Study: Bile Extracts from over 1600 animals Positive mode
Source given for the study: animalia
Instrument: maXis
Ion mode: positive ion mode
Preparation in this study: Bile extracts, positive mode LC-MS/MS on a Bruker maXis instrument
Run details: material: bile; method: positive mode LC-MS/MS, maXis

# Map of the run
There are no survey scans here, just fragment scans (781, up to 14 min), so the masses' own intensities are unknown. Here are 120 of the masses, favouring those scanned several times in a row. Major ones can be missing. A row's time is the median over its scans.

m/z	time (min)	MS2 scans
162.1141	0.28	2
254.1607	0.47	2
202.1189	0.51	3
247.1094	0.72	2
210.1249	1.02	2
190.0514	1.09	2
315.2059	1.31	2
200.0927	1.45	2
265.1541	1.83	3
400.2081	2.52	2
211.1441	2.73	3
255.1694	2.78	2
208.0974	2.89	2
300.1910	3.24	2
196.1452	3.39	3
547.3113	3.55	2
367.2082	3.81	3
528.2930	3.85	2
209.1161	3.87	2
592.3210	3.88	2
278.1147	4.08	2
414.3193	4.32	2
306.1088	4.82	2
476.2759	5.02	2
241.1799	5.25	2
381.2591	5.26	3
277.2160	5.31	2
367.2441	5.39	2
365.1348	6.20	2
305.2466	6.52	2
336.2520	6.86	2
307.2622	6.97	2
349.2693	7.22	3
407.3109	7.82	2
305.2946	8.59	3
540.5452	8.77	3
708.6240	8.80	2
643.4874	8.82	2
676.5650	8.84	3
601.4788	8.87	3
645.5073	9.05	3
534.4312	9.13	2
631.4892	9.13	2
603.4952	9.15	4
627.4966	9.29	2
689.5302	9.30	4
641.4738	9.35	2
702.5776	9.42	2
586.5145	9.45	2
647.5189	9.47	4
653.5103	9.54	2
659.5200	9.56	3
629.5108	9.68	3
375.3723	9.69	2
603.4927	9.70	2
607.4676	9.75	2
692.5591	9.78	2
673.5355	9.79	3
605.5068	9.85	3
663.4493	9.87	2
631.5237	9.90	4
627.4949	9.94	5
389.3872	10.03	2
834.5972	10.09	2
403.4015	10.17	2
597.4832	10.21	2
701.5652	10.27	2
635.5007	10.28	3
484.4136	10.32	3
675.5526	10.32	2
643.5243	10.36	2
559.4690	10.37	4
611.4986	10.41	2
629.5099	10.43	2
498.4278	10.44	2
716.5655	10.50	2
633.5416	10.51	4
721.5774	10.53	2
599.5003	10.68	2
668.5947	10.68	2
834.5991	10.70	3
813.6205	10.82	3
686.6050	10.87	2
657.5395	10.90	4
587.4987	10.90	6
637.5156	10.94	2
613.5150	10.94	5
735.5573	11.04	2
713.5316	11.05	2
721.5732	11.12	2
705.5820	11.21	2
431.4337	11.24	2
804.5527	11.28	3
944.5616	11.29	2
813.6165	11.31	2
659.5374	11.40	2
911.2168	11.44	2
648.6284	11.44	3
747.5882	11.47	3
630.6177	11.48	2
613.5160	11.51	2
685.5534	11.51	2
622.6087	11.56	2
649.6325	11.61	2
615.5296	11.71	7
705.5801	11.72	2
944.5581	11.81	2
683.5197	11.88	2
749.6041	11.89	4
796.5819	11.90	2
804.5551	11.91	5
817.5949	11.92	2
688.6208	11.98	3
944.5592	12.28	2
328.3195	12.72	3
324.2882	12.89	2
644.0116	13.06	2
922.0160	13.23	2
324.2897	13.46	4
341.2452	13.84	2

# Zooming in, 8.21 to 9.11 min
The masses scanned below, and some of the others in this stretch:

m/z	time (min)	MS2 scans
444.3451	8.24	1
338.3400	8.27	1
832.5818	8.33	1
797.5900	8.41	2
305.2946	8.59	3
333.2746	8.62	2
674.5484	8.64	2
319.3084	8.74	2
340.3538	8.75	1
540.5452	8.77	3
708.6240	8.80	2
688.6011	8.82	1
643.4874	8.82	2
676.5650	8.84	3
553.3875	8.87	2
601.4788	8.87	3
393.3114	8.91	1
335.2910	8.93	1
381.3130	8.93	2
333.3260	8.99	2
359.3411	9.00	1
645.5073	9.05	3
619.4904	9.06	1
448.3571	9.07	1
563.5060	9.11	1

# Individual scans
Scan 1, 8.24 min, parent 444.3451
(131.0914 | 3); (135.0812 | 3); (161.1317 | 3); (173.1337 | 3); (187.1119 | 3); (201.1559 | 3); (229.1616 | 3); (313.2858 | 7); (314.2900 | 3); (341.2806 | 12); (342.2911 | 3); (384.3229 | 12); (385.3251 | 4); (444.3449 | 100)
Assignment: Mass differences fit C2H4O2 to 384.3229. Peaks explained: 384.3229 C26H42NO+, 341.2806 C24H37O+, 313.2858 C23H37+, 173.1337 C13H17+, 161.1317 C12H17+, 135.0812 C9H11O+. Tentative composition C28H46NO3+. Estimated probability 0.76.

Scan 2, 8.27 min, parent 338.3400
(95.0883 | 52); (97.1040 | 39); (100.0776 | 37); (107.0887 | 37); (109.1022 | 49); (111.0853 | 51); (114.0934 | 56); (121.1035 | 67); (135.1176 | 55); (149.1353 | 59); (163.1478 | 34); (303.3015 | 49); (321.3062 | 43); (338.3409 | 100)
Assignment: Mass differences fit H2O + NH3 to 303.3015. Composition C22H44NO+; not identified further. A better scan would help confirm this. Some main peaks are unassigned, so the spectrum may be mixed.

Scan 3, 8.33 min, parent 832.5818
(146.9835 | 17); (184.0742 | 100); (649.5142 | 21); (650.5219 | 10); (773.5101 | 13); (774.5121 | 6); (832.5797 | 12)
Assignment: Mass differences fit C3H9N to 773.5101. Tentative composition C46H84NNaO8P+. Estimated probability 0.61. Class: Glycerophospholipids.

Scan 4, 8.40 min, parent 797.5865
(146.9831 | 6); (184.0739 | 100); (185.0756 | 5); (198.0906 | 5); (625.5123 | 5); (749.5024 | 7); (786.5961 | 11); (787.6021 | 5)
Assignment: Tentative composition C45H83NO8P+.

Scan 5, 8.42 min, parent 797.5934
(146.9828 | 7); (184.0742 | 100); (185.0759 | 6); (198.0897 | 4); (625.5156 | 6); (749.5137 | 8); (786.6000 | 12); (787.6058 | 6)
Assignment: Tentative composition C45H83NO8P+.

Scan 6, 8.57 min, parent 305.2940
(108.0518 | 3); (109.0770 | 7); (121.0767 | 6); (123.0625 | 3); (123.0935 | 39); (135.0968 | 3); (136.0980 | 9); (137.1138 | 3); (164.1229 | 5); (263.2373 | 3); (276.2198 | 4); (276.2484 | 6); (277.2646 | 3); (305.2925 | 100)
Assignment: Tentative composition C20H37N2+. A better scan would help confirm this.

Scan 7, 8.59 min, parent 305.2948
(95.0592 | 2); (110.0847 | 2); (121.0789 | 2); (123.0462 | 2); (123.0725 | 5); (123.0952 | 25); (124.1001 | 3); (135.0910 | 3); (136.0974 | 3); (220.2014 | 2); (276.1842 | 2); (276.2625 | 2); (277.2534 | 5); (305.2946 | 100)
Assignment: Composition C20H37N2+; not identified further. A better scan would help confirm this.

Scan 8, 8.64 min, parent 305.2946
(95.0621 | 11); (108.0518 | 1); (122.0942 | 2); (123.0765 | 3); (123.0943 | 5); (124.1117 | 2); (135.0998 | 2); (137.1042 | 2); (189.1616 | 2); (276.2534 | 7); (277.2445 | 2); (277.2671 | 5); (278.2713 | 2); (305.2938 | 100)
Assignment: Composition C20H37N2+; not identified further. A better scan would help confirm this.

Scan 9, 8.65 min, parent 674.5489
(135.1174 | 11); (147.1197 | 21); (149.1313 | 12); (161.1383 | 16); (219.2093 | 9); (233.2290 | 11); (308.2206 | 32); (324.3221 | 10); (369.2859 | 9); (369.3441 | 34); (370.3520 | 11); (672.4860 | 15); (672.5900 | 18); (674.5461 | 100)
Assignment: Fragments with one fitting formula: 161.1383 C6H17N4O+, 135.1174 C10H15+.

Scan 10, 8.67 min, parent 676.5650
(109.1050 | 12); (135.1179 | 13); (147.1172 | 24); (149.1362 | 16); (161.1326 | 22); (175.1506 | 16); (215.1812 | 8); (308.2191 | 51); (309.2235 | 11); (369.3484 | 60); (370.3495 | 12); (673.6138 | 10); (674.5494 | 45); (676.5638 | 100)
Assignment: Fragments with one fitting formula: 161.1326 C12H17+, 147.1172 C11H15+, 135.1179 C10H15+.

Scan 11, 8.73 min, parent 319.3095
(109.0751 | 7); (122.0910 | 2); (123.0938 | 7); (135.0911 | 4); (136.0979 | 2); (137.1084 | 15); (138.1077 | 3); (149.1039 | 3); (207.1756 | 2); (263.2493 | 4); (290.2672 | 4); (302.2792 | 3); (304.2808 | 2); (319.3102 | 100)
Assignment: Mass differences fit C4H8 to 263.2493. Tentative composition C21H39N2+. Estimated probability 0.80.

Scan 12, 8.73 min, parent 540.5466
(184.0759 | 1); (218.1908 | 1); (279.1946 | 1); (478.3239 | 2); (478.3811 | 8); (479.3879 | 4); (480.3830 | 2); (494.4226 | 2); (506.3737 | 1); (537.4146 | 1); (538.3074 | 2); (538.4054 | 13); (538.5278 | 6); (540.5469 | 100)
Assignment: Likely inorganic or metal-containing ion. A better scan would help confirm this. Estimated probability 0.74.

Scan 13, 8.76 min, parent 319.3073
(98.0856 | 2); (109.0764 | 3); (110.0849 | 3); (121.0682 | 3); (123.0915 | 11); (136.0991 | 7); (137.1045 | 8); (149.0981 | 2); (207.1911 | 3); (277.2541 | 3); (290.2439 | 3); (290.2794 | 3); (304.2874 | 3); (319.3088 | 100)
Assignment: Tentative composition C21H39N2+. A better scan would help confirm this.

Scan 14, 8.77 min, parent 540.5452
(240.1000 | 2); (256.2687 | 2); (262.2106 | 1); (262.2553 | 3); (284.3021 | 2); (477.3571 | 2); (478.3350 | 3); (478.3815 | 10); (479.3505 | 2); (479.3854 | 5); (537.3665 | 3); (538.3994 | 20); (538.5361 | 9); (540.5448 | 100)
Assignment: Likely inorganic or metal-containing ion. A better scan would help confirm this. Estimated probability 0.67.

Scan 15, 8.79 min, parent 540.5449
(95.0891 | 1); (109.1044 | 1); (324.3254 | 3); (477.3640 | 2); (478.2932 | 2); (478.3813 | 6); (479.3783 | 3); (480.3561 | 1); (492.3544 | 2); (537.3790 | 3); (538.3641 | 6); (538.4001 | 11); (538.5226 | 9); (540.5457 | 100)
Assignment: Likely inorganic or metal-containing ion. A better scan would help confirm this. Estimated probability 0.65.

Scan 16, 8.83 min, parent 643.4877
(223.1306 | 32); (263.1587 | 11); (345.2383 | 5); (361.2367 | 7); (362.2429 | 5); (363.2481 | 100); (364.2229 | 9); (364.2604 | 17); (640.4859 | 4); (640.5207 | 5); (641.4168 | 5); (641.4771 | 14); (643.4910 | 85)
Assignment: Ranked ion formulas (unconfirmed): C35H67N2O8+ 0.16.

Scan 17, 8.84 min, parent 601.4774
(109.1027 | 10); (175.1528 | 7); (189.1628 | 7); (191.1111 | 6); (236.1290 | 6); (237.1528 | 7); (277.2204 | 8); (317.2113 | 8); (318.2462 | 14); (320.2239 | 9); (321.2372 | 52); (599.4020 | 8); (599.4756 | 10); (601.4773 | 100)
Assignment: Tentative composition C36H66NaO5+. A better scan would help confirm this.

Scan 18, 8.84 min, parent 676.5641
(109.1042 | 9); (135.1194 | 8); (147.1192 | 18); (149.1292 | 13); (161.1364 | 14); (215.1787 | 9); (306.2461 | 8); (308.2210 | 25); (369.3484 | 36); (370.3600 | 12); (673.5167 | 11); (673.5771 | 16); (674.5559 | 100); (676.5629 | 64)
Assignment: Tentative composition C40H79KNO4+. Another ion of the same compound would help confirm this.

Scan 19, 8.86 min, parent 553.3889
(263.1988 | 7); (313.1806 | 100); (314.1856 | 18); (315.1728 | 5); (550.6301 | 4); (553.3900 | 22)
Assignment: Tentative composition C30H58NaO5S+. Estimated probability 0.71.
Ranked candidates for C30H58O5S [M+Na]+:
  Didodecyl 3,3'-sulphinylbispropionate, CCCCCCCCCCCCOC(=O)CC[S+]([O-])CCC(=O)OCCCCCCCCCCCC, p=0.37
  not listed, p=0.63

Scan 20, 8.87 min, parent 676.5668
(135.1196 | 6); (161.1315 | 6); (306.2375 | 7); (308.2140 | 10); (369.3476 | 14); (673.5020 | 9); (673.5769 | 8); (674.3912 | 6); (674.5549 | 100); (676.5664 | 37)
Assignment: Tentative composition C40H79KNO4+. Another ion of the same compound would help confirm this.

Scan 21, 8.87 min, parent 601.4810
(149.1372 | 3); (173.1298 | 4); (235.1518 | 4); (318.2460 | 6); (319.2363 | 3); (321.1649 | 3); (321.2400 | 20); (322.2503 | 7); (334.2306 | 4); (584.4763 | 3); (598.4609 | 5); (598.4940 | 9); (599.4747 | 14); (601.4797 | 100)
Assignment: Tentative composition C36H66NaO5+. A better scan would help confirm this.

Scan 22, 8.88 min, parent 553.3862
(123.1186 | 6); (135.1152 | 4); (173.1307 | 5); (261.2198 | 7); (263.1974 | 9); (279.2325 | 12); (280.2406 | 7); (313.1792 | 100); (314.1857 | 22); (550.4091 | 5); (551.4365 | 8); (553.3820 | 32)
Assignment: Tentative composition C30H58NaO5S+. A better scan would help confirm this. Estimated probability 0.69.
Ranked candidates for C30H58O5S [M+Na]+:
  Didodecyl 3,3'-sulphinylbispropionate, CCCCCCCCCCCCOC(=O)CC[S+]([O-])CCC(=O)OCCCCCCCCCCCC, p=0.24
  not listed, p=0.76

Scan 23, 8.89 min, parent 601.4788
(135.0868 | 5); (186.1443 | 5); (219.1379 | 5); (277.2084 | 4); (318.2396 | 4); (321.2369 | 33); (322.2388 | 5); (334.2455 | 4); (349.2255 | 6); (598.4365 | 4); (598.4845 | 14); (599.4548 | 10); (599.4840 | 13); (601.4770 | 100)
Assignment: Tentative composition C36H66NaO5+. A better scan would help confirm this.

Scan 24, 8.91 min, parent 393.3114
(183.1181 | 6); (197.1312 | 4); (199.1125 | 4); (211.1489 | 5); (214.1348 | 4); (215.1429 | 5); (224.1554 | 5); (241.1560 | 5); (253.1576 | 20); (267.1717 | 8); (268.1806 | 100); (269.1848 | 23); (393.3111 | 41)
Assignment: Ranked ion formulas (unconfirmed): C28H41O+ 0.20.

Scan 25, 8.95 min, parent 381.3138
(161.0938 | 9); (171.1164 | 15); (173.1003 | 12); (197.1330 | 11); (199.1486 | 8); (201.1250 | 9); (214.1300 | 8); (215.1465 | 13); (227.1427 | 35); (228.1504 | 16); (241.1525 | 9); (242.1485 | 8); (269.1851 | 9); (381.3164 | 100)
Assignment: Ranked ion formulas (unconfirmed): C27H41O+ 0.43.

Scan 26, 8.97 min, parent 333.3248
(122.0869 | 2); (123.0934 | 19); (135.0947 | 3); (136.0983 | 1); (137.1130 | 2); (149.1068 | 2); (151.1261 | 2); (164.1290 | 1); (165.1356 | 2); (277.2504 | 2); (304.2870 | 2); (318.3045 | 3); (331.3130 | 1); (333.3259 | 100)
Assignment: Likely formula C22H40N2 ([M+H]+, ion C22H41N2+).

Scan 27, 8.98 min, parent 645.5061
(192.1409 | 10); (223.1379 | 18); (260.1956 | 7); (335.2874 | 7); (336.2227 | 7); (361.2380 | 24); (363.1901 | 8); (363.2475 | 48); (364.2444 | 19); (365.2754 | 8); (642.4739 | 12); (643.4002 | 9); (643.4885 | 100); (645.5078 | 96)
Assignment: Tentative composition C38H70NaO6+. A better scan would help confirm this.

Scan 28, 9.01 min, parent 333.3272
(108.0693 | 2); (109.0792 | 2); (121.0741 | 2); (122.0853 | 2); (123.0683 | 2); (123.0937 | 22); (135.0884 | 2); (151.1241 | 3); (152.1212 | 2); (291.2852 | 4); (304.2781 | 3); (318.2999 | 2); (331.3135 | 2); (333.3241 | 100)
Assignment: Tentative composition C22H41N2+.

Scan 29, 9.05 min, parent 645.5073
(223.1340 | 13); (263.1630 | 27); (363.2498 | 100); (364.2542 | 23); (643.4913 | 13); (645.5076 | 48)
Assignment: Tentative composition C38H70NaO6+. Estimated probability 0.76.

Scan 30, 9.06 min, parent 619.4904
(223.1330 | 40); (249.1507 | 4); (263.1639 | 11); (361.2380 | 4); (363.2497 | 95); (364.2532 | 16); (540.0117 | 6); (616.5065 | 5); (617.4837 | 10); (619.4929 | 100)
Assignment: Tentative composition C36H68NaO6+. Another ion of the same compound would help confirm this. Estimated probability 0.63.

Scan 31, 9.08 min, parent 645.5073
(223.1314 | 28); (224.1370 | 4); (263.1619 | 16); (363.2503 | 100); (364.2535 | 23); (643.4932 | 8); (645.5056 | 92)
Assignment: Tentative composition C38H70NaO6+. Estimated probability 0.76.

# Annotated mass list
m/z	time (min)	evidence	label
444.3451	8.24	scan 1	tentatively C28H46NO3+
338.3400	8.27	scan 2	probably C22H44NO+ (the spectrum may be mixed)
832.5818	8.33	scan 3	tentatively C46H84NNaO8P+
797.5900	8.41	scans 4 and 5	perhaps an isotope peak of C45H83NO8P+
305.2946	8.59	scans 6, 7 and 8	tentatively C20H37N2+
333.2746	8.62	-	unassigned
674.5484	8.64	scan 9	unassigned
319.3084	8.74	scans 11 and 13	tentatively C21H39N2+
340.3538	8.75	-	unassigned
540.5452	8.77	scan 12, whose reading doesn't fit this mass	unassigned
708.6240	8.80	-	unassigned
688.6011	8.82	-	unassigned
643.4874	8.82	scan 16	unassigned
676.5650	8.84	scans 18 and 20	tentatively C40H79KNO4+
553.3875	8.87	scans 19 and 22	tentatively C30H58NaO5S+
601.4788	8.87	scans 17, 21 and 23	tentatively C36H66NaO5+
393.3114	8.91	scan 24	unassigned
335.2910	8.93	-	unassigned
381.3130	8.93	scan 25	unassigned
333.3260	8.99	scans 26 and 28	probably C22H40N2 [M+H]+
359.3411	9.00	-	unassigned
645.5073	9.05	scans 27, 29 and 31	tentatively C38H70NaO6+
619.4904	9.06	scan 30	tentatively C36H68NaO6+
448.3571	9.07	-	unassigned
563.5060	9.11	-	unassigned